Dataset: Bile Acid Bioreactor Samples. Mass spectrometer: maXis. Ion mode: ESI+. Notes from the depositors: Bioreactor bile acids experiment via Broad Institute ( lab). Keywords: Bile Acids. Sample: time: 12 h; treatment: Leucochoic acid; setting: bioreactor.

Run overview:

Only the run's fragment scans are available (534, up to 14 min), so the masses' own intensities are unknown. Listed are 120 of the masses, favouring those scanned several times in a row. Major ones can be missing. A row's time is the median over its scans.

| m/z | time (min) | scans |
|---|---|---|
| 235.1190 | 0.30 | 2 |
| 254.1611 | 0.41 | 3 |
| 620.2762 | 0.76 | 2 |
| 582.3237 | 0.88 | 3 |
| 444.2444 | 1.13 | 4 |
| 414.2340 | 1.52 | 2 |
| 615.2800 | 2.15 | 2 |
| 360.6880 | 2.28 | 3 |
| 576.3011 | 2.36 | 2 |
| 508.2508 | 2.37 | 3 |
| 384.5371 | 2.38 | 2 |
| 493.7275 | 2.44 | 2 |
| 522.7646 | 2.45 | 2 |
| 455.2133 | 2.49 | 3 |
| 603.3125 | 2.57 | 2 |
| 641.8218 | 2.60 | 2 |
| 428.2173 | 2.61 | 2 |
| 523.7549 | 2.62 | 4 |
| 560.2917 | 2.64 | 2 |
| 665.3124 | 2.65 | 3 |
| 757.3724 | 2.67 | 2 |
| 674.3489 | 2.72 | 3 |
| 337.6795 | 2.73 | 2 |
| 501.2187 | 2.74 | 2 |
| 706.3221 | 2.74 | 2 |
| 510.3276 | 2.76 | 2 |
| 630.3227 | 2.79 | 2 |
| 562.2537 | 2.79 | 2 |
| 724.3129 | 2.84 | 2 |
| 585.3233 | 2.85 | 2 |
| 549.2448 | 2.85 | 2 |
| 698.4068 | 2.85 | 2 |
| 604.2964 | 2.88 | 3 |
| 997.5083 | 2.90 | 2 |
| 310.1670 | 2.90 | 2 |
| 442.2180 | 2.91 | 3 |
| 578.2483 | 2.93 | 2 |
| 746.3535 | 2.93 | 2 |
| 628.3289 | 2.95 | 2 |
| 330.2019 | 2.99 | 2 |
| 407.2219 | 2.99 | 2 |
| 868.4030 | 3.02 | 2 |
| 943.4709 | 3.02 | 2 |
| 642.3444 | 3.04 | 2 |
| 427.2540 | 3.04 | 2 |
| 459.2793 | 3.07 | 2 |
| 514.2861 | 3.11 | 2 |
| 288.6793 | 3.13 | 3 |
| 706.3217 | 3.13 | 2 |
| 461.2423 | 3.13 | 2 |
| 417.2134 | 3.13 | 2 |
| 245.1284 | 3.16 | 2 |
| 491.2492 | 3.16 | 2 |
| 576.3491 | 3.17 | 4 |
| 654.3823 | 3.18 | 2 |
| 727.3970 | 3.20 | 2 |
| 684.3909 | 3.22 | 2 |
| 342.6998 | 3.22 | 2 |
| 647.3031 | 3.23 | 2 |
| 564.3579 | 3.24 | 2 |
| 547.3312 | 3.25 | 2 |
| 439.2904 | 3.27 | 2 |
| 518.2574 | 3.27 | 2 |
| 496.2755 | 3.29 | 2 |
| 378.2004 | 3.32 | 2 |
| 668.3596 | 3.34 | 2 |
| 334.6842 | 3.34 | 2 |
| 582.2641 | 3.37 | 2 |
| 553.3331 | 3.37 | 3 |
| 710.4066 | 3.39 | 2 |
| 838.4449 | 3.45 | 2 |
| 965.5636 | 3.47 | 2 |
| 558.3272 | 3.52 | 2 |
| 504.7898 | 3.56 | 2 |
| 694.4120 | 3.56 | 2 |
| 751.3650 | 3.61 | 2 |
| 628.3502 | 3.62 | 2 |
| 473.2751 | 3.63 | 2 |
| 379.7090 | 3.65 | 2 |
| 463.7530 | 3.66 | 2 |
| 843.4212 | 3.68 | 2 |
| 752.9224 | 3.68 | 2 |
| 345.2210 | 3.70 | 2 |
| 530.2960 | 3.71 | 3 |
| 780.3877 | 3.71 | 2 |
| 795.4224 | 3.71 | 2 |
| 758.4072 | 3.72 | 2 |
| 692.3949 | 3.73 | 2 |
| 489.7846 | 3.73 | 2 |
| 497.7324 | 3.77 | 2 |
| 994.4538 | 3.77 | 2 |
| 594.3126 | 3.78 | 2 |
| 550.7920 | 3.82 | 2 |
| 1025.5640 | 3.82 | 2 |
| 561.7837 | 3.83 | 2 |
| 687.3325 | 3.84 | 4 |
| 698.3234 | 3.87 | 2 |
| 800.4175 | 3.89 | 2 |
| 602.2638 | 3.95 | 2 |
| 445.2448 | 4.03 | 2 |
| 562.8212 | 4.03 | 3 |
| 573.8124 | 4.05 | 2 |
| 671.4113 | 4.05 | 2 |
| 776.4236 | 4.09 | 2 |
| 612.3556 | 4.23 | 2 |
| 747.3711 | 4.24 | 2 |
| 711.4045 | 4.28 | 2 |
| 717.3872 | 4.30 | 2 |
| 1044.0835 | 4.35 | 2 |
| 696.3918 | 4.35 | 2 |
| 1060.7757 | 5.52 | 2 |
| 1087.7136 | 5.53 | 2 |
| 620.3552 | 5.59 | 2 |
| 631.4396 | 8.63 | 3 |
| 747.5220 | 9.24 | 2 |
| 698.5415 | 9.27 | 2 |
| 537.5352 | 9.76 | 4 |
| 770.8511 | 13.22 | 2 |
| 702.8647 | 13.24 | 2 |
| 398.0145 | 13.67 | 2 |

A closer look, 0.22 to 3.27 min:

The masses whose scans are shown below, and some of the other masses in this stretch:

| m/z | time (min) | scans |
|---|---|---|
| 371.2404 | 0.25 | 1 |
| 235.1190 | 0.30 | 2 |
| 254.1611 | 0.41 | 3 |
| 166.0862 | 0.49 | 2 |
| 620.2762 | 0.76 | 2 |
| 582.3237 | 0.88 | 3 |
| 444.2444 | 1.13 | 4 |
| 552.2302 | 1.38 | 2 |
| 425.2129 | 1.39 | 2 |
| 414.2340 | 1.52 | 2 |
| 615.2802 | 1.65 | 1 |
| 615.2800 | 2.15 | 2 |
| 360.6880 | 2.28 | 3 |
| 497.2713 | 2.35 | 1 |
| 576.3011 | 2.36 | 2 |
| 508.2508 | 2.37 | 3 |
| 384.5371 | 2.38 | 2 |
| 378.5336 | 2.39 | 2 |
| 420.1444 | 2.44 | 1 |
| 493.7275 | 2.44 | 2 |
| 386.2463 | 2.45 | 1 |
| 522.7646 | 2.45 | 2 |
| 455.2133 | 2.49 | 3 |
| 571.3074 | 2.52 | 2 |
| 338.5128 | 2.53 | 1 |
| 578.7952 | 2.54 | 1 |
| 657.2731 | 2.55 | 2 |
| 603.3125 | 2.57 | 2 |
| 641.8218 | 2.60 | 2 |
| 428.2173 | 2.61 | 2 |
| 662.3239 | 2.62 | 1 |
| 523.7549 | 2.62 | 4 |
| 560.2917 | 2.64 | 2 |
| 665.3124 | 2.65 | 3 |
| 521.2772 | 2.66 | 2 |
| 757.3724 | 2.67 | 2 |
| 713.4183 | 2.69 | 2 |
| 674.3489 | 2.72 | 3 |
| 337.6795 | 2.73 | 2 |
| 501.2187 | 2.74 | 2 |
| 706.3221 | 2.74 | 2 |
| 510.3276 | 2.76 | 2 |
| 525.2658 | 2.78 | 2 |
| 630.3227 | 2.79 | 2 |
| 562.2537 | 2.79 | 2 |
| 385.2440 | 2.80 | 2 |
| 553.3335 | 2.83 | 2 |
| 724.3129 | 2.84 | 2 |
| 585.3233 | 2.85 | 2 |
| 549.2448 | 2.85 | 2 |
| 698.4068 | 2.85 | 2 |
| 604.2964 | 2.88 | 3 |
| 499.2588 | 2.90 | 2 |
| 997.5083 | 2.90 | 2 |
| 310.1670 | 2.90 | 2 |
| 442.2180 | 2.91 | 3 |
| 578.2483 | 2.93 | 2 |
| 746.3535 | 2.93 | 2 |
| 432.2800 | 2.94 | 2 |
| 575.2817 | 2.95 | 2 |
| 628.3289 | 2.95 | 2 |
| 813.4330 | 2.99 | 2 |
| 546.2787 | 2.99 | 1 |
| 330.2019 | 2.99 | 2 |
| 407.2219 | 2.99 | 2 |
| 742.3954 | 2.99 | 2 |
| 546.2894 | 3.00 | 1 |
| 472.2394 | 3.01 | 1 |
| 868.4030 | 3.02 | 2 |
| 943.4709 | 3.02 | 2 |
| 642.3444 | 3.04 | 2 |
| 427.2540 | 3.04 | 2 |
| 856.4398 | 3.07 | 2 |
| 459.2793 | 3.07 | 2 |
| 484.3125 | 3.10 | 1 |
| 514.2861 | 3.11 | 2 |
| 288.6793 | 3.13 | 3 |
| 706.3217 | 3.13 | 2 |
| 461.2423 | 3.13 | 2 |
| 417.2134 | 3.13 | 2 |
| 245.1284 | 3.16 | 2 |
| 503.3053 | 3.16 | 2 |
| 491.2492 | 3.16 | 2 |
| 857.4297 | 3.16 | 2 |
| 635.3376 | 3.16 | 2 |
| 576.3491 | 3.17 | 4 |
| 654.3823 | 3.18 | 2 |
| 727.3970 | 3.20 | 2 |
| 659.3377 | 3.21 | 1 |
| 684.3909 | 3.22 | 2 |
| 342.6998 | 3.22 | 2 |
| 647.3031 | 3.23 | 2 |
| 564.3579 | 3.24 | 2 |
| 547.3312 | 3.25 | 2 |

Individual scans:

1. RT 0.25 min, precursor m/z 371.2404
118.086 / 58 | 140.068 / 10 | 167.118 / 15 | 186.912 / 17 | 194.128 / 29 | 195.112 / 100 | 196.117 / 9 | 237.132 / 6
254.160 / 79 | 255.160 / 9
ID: Small ions: 118.086 C5H12NO2+.

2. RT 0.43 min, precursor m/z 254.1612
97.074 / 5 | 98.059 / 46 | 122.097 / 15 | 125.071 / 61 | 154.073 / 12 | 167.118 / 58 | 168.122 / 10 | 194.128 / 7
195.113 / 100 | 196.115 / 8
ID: Tentatively Verpacamide A, NC(N)=NCCCC1NC(=O)C2CCCN2C1=O or a related isomer (C11H19N5O2, [M+H]+). Estimated probability 0.67.
Annotated peaks: 195.113 C10H15N2O2+; 194.128 C10H16N3O+; 167.118 C9H15N2O+; 154.073 C5H8N5O+; 125.071 C6H9N2O+; 122.097 C8H12N+; 98.059 C5H8NO+

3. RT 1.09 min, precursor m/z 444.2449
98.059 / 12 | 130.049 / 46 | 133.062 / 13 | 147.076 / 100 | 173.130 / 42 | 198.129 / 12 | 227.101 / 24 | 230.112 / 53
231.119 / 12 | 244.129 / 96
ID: Ion C19H34N5O7+, likely [M+H]+ of C19H33N5O7; structure open. This scan alone may not settle the call. Estimated probability 0.91.
Annotated peaks: 244.129 C10H18N3O4+; 230.112 C9H16N3O4+; 227.101 C10H15N2O4+; 198.129 C14H16N+; 173.130 C8H17N2O2+; 147.076 C5H11N2O3+; 133.062 C4H9N2O3+; 130.049 C5H8NO3+; 98.059 C5H8NO+
Ranked candidates for C19H33N5O7 [M+H]+: CC(C)C(NC(=O)C(N)C(C)O)C(=O)N1CCCC1C(=O)NC(CCC(N)=O)C(=O)O (in silico): 0.07; CCC(C)C(NC(=O)C(N)CO)C(=O)N1CCCC1C(=O)NC(CCC(N)=O)C(=O)O (in silico): 0.05; something else: 0.88

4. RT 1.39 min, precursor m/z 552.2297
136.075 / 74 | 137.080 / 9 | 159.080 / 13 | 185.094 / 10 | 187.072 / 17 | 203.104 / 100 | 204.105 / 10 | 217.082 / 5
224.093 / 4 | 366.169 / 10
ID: Tentatively CC(NC(=O)C(N)CC(=O)O)C(=O)NC(Cc1ccc(O)cc1)C(=O)N1CCCC1C(=O)NC(CO)C(=O)O or a related isomer (C24H33N5O10, [M+H]+). Estimated probability 0.54.
Annotated peaks: 217.082 C8H13N2O5+; 187.072 C7H11N2O4+; 185.094 C8H13N2O3+; 159.080 C11H11O+; 136.075 C8H10NO+

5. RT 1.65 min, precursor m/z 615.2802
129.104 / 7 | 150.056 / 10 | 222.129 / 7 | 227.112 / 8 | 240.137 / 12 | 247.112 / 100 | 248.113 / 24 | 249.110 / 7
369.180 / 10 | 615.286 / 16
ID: Ion C26H43N6O9S+, likely [M+H]+ of C26H42N6O9S; structure open. This scan alone may not settle the call. Estimated probability 0.81.
Annotated peaks: 615.286 C26H43N6O9S+ (precursor); 150.056 C8H8NO2+; 129.104 C6H13N2O+
Ranked candidates for C26H42N6O9S [M+H]+: CSCCC(NC(=O)C1CCCN1C(=O)C(CCC(=O)O)NC(=O)C(CCCCN)NC(=O)C1CCC(=O)N1)C(=O)O (in silico): 0.17; something else: 0.83

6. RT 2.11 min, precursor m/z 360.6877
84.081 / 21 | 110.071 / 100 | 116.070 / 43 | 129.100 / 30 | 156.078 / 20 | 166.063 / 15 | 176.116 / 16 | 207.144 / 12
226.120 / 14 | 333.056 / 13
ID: Small ions: 116.070 C5H10NO2+, 84.081 C5H10N+. Often a marker: 84.081 (lysine or pipecolate immonium); isomers are possible.

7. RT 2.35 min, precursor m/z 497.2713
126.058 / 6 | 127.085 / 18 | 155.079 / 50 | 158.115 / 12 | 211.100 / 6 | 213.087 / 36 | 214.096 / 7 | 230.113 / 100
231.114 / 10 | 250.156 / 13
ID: Ion C22H37N6O7+, likely [M+H]+ of C22H36N6O7; structure open. Estimated probability 0.76. Class: Polypeptides. This scan alone may not settle the call.
Annotated peaks: 230.113 C9H16N3O4+; 214.096 C12H12N3O+
Ranked candidates for C22H36N6O7 [M+H]+: CCC(C)C(NC(=O)C1CCCN1C(=O)CN)C(=O)N1CCCC1C(=O)NC(CC(N)=O)C(=O)O: 0.10; CC(C)CC(NC(=O)C1CCCN1C(=O)CN)C(=O)N1CCCC1C(=O)NC(CC(N)=O)C(=O)O (in silico): 0.07; something else: 0.83

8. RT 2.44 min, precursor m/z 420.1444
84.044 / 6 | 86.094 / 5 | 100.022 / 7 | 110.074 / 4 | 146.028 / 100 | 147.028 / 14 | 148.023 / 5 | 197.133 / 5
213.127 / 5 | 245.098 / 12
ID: Ion C16H26N3O8S+, likely [M+H]+ of C16H25N3O8S; structure open. Estimated probability 0.76.
Annotated peaks: 213.127 C15H17O+; 197.133 C15H17+; 148.023 C4H6NO5+; 146.028 C5H8NO2S+; 100.022 C4H6NS+; 86.094 C5H12N+; 84.044 C4H6NO+

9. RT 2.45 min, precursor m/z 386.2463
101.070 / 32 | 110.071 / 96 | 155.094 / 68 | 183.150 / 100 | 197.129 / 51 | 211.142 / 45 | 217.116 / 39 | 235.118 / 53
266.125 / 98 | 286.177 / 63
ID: Small ions: 101.070 C4H9N2O+.

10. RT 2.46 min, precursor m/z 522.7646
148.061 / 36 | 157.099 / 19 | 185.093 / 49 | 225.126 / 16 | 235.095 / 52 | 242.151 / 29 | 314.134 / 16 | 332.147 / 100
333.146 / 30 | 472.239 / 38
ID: Not annotated.

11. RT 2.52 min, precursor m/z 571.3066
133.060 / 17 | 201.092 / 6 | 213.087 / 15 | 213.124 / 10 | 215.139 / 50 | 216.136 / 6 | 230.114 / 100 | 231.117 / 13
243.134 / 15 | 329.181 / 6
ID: Best ion formula, uncertain: C25H43N6O9+. Estimated probability 0.57.
Annotated peaks: 230.114 C9H16N3O4+; 215.139 C10H19N2O3+; 213.124 C10H17N2O3+; 133.060 C4H9N2O3+
Ranked candidates for C25H42N6O9 [M+H]+: CCC(C)C(NC(=O)C(N)CCC(=O)O)C(=O)NC(C(=O)N1CCCC1C(=O)NC(CC(N)=O)C(=O)O)C(C)C: 0.29; something else: 0.71

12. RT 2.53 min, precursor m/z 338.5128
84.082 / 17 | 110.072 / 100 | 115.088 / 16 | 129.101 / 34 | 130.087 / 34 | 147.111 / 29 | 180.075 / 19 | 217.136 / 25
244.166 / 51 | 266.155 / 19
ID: Small ions: 115.088 C5H11N2O+, 84.082 C5H10N+. Often a marker: 84.082 (lysine or pipecolate immonium); isomers are possible.

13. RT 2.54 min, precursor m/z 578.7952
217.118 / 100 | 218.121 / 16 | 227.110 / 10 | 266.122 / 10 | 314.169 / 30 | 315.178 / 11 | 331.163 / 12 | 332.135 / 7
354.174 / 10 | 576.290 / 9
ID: Unknown.

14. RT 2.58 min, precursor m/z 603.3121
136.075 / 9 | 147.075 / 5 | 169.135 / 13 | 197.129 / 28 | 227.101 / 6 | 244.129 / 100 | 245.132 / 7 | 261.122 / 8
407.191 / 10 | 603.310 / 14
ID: [M+H]+ of C29H42N6O8; probably CC(C)C(N)C(=O)N1CCCC1C(=O)NC(Cc1ccc(O)cc1)C(=O)N1CCCC1C(=O)NC(CCC(N)=O)C(=O)O or a near isomer. Estimated probability 0.78. Class: Polypeptides.
Annotated peaks: 603.310 C29H43N6O8+ (precursor); 244.129 C10H18N3O4+; 197.129 C10H17N2O2+; 169.135 C9H17N2O+; 136.075 C8H10NO+

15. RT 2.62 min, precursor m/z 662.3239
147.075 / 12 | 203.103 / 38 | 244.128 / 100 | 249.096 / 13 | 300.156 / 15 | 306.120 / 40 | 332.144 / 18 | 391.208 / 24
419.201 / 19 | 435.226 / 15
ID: Ion C29H44N9O9+, likely [M+H]+ of C29H43N9O9; structure open. This scan alone may not settle the call. Estimated probability 0.91.
Ranked candidates for C29H43N9O9 [M+H]+: CC(C)CC(NC(=O)CNC(=O)C(Cc1cnc[nH]1)NC(=O)C1CCC(=O)N1)C(=O)N1CCCC1C(=O)NC(CCC(N)=O)C(=O)O (in silico): 0.11; CCC(C)C(NC(=O)CNC(=O)C(Cc1cnc[nH]1)NC(=O)C1CCC(=O)N1)C(=O)N1CCCC1C(=O)NC(CCC(N)=O)C(=O)O (in silico): 0.08; something else: 0.81

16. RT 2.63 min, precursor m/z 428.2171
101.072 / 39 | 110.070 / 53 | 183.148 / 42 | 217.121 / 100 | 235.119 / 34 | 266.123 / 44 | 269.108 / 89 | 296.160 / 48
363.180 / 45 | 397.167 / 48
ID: Small ions: 101.072 C4H9N2O+.

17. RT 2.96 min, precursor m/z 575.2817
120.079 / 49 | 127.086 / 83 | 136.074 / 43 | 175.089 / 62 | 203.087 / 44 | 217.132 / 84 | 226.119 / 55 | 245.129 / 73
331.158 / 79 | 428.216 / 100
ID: Tentatively NC(=O)CCC(NC(=O)C1CCCN1C(=O)C1CCCN1C(=O)C(N)Cc1ccccc1)C(=O)NC(CO)C(=O)O or a related isomer (C27H38N6O8, [M+H]+). Estimated probability 0.51.
Annotated peaks: 245.129 C14H17N2O2+; 226.119 C10H16N3O3+; 127.086 C6H11N2O+; 120.079 C8H10N+
Ranked candidates for C27H38N6O8 [M+H]+: NC(=O)CCC(NC(=O)C1CCCN1C(=O)C1CCCN1C(=O)C(N)Cc1ccccc1)C(=O)NC(CO)C(=O)O: 0.35; CC(NC(=O)CNC(=O)C1CCCN1C(=O)C1CCCN1C(=O)C(N)Cc1ccccc1)C(=O)NC(CO)C(=O)O (in silico): 0.05; something else: 0.60

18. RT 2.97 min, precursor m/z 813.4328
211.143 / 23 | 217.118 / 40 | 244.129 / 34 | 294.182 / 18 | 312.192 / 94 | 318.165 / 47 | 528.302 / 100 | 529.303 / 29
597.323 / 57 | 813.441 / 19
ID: Ion C36H61N8O13+, likely [M+H]+ of C36H60N8O13; structure open. Estimated probability 0.81.

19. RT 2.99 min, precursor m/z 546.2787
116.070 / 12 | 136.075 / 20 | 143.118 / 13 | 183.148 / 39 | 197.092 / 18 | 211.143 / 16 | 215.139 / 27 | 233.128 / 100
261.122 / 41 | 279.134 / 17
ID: Small ions: 116.070 C5H10NO2+.

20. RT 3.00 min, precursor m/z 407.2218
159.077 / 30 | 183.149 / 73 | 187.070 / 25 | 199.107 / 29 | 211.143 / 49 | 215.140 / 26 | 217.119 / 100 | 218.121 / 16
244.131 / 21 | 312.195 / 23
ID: Best ion formula, uncertain: C18H32N4NaO5+. Another ion of the same compound would help confirm this. Estimated probability 0.52.

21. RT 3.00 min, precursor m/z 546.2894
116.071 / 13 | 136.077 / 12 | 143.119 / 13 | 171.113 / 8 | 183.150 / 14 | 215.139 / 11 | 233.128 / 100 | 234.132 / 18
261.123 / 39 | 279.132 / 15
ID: Tentatively CC(N)C(=O)NC(C(=O)N1CCCC1C(=O)NC(Cc1ccc(O)cc1)C(=O)N1CCCC1C(=O)O)C(C)C or a related isomer (C27H39N5O7, [M+H]+). This scan alone may not settle the call. Estimated probability 0.54.
Annotated peaks: 261.123 C14H17N2O3+; 233.128 C13H17N2O2+; 215.139 C10H19N2O3+; 183.150 C10H19N2O+; 171.113 C8H15N2O2+; 143.119 C7H15N2O+; 136.077 C8H10NO+; 116.071 C5H10NO2+

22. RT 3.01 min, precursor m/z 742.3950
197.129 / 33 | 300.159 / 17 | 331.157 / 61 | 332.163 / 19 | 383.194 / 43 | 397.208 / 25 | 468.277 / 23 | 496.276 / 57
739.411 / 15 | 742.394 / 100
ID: Tentatively CCC(C)C(NC(=O)C(CCC(=O)O)NC(=O)CNC(=O)C1CCCN1C(=O)C(N)C(C)C)C(=O)NC(C(=O)NC(CCC(=O)O)C(=O)O)C(C)C or a related isomer (C33H55N7O12, [M+H]+). This scan alone may not settle the call. Estimated probability 0.55.
Annotated peaks: 742.394 C33H56N7O12+ (precursor); 197.129 C10H17N2O2+

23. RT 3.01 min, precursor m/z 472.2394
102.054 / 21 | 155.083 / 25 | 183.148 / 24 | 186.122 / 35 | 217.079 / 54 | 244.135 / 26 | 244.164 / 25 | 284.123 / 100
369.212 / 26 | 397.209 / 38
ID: Losses from the precursor: C2H5NO2 to 397.209. Small ions: 102.054 C4H8NO2+.

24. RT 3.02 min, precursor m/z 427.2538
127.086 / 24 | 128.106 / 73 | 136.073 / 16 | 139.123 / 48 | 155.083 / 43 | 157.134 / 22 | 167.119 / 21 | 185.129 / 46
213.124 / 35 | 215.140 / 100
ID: Not annotated.

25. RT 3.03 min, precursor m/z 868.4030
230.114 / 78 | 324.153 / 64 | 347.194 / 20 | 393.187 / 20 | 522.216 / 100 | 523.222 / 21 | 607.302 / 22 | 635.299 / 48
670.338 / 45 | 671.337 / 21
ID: Best ion formula, uncertain: C37H58N9O15+. Estimated probability 0.79.

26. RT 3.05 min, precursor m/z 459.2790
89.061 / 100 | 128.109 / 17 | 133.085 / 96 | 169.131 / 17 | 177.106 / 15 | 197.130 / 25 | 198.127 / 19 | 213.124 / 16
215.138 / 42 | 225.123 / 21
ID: Small ions: 89.061 C4H9O2+. Often a marker: 89.061 (polyethylene glycol unit); isomers are possible.

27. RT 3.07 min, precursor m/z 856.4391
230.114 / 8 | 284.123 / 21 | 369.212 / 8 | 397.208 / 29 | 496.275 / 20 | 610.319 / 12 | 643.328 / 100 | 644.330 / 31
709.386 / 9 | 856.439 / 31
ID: Ion C37H62N9O14+, likely [M+H]+ of C37H61N9O14; structure open. Estimated probability 0.84. Class: Carboxylic acids and derivatives.
Ranked candidates for C37H61N9O14 [M+H]+: CCC(C)C(NC(=O)C(CCC(=O)O)NC(=O)CNC(=O)C1CCCN1C(=O)C(NC(=O)C(N)CC(N)=O)C(C)C)C(=O)NC(C(=O)NC(CCC(=O)O)C(=O)O)C(C)C (in silico): 0.07; CC(C)CC(NC(=O)C(CCC(=O)O)NC(=O)CNC(=O)C1CCCN1C(=O)C(NC(=O)C(N)CC(N)=O)C(C)C)C(=O)NC(C(=O)NC(CCC(=O)O)C(=O)O)C(C)C (in silico): 0.04; something else: 0.89

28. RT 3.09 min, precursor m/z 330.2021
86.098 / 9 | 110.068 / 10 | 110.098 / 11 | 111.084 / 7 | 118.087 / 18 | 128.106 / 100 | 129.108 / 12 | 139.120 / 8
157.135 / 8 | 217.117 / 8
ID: Candidate ion formulas, none certain: C15H28N3O5+, score 0.26. Small ions: 157.135 C8H17N2O+, 118.087 C5H12NO2+, 110.098 C7H12N+, 86.098 C5H12N+.

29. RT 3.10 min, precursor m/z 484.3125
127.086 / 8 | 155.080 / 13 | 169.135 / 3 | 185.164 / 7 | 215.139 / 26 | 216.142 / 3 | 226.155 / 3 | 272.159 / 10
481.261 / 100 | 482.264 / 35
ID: Ion C23H42N5O6+, likely [M+H]+ of C23H41N5O6; structure open. Some main peaks are unassigned, so the spectrum may be mixed.

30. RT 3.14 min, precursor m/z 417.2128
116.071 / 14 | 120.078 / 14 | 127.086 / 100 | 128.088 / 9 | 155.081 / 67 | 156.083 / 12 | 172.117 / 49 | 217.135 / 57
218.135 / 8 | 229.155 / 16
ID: Ion C21H29N4O5+, likely [M+H]+ of C21H28N4O5; structure open. Estimated probability 0.92. Class: Polypeptides. This scan alone may not settle the call.
Annotated peaks: 229.155 C11H21N2O3+; 217.135 C13H17N2O+; 155.081 C7H11N2O2+; 127.086 C6H11N2O+; 120.078 C3H10N3O2+; 116.071 C5H10NO2+
Ranked candidates for C21H28N4O5 [M+H]+: NCC(=O)N1CCCC1C(=O)NC(Cc1ccccc1)C(=O)N1CCCC1C(=O)O (in silico): 0.16; something else: 0.84

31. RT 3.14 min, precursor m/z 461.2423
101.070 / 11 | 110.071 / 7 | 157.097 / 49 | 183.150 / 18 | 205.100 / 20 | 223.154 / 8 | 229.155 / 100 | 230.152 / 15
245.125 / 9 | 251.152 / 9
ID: Ion C20H37N4O6S+, likely [M+H]+ of C20H36N4O6S; structure open. This scan alone may not settle the call. Estimated probability 0.89.
Annotated peaks: 245.125 C9H17N4O4+; 229.155 C11H21N2O3+; 183.150 C10H19N2O+; 157.097 C7H13N2O2+; 110.071 C5H8N3+; 101.070 C4H9N2O+
Ranked candidates for C20H36N4O6S [M+H]+: CCC(C)C(NC(=O)C1CCCN1C(=O)C(CCSC)NC(=O)C(N)C(C)O)C(=O)O (in silico): 0.09; CSCCC(NC(=O)C(N)C(C)O)C(=O)N1CCCC1C(=O)NC(CC(C)C)C(=O)O (in silico): 0.04; something else: 0.87

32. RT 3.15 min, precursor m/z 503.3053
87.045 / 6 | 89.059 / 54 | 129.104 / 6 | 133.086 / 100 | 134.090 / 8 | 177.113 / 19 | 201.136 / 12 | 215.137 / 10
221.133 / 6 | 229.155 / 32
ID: [M+H]+ of C22H46O12, probably undecaethylene glycol, OCCOCCOCCOCCOCCOCCOCCOCCOCCOCCOCCO. Estimated probability 0.85.
Annotated peaks: 221.133 C17H17+; 177.113 C8H17O4+ from *CCOCCOCCOCCO; 133.086 C6H13O3+ from *CCOCCOCCO; 89.059 C4H9O2+ from *CCOCCO; 87.045 C4H7O2+
Ranked candidates for C22H46O12 [M+H]+: undecaethylene glycol, OCCOCCOCCOCCOCCOCCOCCOCCOCCOCCOCCO: 0.85; something else: 0.15

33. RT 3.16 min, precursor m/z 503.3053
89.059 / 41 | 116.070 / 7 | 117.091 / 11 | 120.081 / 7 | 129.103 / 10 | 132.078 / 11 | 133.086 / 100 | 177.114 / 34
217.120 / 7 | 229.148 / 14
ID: [M+H]+ of C22H46O12, probably undecaethylene glycol, OCCOCCOCCOCCOCCOCCOCCOCCOCCOCCOCCO. Estimated probability 0.85.
Annotated peaks: 217.120 C14H17O2+; 177.114 C8H17O4+ from *CCOCCOCCOCCO; 133.086 C6H13O3+ from *CCOCCOCCO; 117.091 C6H13O2+; 89.059 C4H9O2+ from *CCOCCO
Ranked candidates for C22H46O12 [M+H]+: undecaethylene glycol, OCCOCCOCCOCCOCCOCCOCCOCCOCCOCCOCCO: 0.85; something else: 0.15

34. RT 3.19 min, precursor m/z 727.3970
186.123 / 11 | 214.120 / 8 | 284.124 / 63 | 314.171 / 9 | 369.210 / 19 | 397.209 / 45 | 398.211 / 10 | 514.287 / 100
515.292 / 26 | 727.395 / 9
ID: Best ion formula, uncertain: C32H55N8O11+. Estimated probability 0.88.
Annotated peaks: 727.395 C32H55N8O11+ (precursor); 186.123 C8H16N3O2+

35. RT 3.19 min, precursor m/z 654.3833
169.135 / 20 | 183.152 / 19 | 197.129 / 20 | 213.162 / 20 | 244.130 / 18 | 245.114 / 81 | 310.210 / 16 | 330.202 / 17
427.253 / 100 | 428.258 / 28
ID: Best ion formula, uncertain: C31H53N6O9+. The selected precursor is its M+1 isotope peak. Estimated probability 0.55.

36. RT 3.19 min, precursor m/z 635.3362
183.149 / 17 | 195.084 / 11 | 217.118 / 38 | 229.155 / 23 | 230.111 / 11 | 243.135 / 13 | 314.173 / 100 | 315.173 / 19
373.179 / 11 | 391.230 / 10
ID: Best ion formula, uncertain: C30H47N6O9+. This scan alone may not settle the call. Estimated probability 0.66.
Annotated peaks: 229.155 C11H21N2O3+; 183.149 C10H19N2O+

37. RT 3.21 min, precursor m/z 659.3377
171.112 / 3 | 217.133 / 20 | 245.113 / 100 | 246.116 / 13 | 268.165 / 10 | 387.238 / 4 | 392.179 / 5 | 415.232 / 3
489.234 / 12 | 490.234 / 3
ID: [M+H]+ of C32H46N6O9; probably CC(NC(=O)C(N)C(C)C)C(=O)N1CCCC1C(=O)NC(Cc1ccccc1)C(=O)N1CCCC1C(=O)NC(CCC(=O)O)C(=O)O or a near isomer. Estimated probability 0.80. Class: Carboxylic acids and derivatives.
Annotated peaks: 268.165 C13H22N3O3+; 217.133 C13H17N2O+

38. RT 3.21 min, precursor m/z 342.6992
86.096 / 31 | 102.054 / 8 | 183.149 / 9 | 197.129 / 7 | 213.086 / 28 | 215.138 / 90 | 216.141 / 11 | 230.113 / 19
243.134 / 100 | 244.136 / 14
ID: Small ions: 102.054 C4H8NO2+, 86.096 C5H12N+. Often a marker: 86.096 (leucine or isoleucine immonium); isomers are possible.

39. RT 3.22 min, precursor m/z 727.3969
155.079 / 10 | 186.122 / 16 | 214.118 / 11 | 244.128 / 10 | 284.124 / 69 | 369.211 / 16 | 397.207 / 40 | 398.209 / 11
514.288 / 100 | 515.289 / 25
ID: Best ion formula, uncertain: C32H55N8O11+. Estimated probability 0.88.
Annotated peaks: 214.118 C9H16N3O3+; 186.122 C8H16N3O2+

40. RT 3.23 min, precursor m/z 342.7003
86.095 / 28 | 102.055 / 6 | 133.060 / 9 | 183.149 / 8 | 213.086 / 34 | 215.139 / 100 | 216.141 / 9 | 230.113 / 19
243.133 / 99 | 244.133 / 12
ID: Small ions: 102.055 C4H8NO2+, 86.095 C5H12N+. Often a marker: 86.095 (leucine or isoleucine immonium); isomers are possible.

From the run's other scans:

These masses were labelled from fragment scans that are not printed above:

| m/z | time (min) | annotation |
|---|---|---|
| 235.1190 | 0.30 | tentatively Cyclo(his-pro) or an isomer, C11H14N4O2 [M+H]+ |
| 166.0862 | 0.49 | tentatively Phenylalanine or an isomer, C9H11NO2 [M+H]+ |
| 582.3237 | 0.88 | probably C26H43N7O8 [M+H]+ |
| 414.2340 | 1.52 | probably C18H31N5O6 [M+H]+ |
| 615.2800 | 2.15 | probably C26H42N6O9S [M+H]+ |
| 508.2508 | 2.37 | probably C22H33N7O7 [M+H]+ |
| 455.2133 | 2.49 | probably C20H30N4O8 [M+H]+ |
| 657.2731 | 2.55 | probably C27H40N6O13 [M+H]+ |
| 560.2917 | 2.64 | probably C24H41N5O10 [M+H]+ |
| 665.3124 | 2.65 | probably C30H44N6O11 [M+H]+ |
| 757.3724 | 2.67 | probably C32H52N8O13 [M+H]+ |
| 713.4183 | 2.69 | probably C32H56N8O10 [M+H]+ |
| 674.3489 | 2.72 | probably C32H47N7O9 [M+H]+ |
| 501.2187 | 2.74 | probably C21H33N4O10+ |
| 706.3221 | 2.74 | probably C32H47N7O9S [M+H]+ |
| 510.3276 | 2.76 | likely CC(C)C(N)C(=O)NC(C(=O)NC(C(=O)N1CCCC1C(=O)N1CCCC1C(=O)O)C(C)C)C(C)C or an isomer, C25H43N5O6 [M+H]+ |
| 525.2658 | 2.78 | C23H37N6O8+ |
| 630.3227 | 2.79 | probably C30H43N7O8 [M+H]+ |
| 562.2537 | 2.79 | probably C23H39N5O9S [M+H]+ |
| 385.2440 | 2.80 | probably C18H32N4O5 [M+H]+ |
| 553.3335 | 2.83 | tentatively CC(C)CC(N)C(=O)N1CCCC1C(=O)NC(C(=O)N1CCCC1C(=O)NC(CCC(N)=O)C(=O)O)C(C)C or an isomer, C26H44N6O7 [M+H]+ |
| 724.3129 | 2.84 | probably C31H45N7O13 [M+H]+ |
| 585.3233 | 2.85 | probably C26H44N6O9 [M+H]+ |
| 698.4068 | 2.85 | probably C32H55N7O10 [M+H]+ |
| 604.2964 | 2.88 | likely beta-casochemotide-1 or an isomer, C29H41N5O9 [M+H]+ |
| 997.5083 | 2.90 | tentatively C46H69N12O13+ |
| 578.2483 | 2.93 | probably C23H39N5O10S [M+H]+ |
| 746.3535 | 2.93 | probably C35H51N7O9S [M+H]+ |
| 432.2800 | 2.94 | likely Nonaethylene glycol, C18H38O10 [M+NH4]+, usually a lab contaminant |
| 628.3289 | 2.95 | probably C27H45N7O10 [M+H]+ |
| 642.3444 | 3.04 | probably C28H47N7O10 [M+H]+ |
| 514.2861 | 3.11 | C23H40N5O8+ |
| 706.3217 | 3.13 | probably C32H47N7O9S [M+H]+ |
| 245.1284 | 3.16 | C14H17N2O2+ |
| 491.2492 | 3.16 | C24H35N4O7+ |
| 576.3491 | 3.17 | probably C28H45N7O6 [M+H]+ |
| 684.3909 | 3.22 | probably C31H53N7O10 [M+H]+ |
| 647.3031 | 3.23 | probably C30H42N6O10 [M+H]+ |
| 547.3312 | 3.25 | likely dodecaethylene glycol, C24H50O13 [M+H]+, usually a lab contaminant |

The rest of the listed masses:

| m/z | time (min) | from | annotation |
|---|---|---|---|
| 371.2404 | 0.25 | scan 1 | not assigned |
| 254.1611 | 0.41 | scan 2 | tentatively Verpacamide A or an isomer, C11H19N5O2 [M+H]+ |
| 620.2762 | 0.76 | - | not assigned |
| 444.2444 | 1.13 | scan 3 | probably C19H33N5O7 [M+H]+ |
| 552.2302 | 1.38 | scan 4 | tentatively CC(NC(=O)C(N)CC(=O)O)C(=O)NC(Cc1ccc(O)cc1)C(=O)N1CCCC1C(=O)NC(CO)C(=O)O or an isomer, C24H33N5O10 [M+H]+ |
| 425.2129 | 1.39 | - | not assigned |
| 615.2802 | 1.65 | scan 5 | probably C26H42N6O9S [M+H]+ |
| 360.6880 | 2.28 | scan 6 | not assigned |
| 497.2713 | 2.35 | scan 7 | probably C22H36N6O7 [M+H]+ |
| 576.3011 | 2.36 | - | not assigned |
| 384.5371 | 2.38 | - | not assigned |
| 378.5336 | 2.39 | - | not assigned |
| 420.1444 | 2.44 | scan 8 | probably C16H25N3O8S [M+H]+ |
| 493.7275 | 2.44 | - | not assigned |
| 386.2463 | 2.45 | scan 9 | not assigned |
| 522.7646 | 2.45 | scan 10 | not assigned |
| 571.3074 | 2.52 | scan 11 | tentatively C25H43N6O9+ |
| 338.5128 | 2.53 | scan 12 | not assigned |
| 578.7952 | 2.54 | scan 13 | not assigned |
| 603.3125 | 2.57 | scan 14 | likely CC(C)C(N)C(=O)N1CCCC1C(=O)NC(Cc1ccc(O)cc1)C(=O)N1CCCC1C(=O)NC(CCC(N)=O)C(=O)O or an isomer, C29H42N6O8 [M+H]+ |
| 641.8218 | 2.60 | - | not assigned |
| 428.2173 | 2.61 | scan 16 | not assigned |
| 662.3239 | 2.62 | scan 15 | probably C29H43N9O9 [M+H]+ |
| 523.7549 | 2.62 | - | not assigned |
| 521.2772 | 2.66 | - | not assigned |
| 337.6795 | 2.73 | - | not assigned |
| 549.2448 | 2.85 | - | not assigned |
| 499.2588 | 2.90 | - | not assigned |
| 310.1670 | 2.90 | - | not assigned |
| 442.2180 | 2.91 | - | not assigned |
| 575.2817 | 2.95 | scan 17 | tentatively NC(=O)CCC(NC(=O)C1CCCN1C(=O)C1CCCN1C(=O)C(N)Cc1ccccc1)C(=O)NC(CO)C(=O)O or an isomer, C27H38N6O8 [M+H]+ |
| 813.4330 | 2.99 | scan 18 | probably C36H60N8O13 [M+H]+ |
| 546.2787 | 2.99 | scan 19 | not assigned |
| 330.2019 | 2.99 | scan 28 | not assigned |
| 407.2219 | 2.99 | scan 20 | tentatively C18H32N4NaO5+ |
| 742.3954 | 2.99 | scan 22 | tentatively CCC(C)C(NC(=O)C(CCC(=O)O)NC(=O)CNC(=O)C1CCCN1C(=O)C(N)C(C)C)C(=O)NC(C(=O)NC(CCC(=O)O)C(=O)O)C(C)C or an isomer, C33H55N7O12 [M+H]+ |
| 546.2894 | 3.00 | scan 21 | tentatively CC(N)C(=O)NC(C(=O)N1CCCC1C(=O)NC(Cc1ccc(O)cc1)C(=O)N1CCCC1C(=O)O)C(C)C or an isomer, C27H39N5O7 [M+H]+ |
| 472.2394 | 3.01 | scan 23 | not assigned |
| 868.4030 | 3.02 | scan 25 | tentatively C37H58N9O15+ |
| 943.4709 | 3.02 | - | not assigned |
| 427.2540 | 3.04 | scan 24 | not assigned |
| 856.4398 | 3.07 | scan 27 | probably C37H61N9O14 [M+H]+ |
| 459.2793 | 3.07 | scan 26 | not assigned |
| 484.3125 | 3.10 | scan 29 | probably C23H41N5O6 [M+H]+ (the spectrum may be mixed) |
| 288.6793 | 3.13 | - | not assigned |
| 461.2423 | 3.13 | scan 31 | probably C20H36N4O6S [M+H]+ |
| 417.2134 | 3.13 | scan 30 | probably C21H28N4O5 [M+H]+ |
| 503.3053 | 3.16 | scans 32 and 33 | likely undecaethylene glycol, C22H46O12 [M+H]+, usually a lab contaminant |
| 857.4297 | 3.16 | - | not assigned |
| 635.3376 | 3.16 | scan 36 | tentatively C30H47N6O9+ |
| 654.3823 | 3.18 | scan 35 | perhaps an isotope peak of C31H53N6O9+ |
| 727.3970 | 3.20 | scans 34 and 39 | tentatively C32H55N8O11+ |
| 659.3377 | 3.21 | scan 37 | likely CC(NC(=O)C(N)C(C)C)C(=O)N1CCCC1C(=O)NC(Cc1ccccc1)C(=O)N1CCCC1C(=O)NC(CCC(=O)O)C(=O)O or an isomer, C32H46N6O9 [M+H]+ |
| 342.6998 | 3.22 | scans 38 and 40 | not assigned |
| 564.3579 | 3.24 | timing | probably [M+NH4]+ of the molecule that gives 547.3312 (likely dodecaethylene glycol), usually a lab contaminant |

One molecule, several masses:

- At 3.25 min, 2 masses probably come from one molecule, likely dodecaethylene glycol (C24H50O13), usually a lab contaminant: 547.3312 [M+H]+ and 564.3579 [M+NH4]+.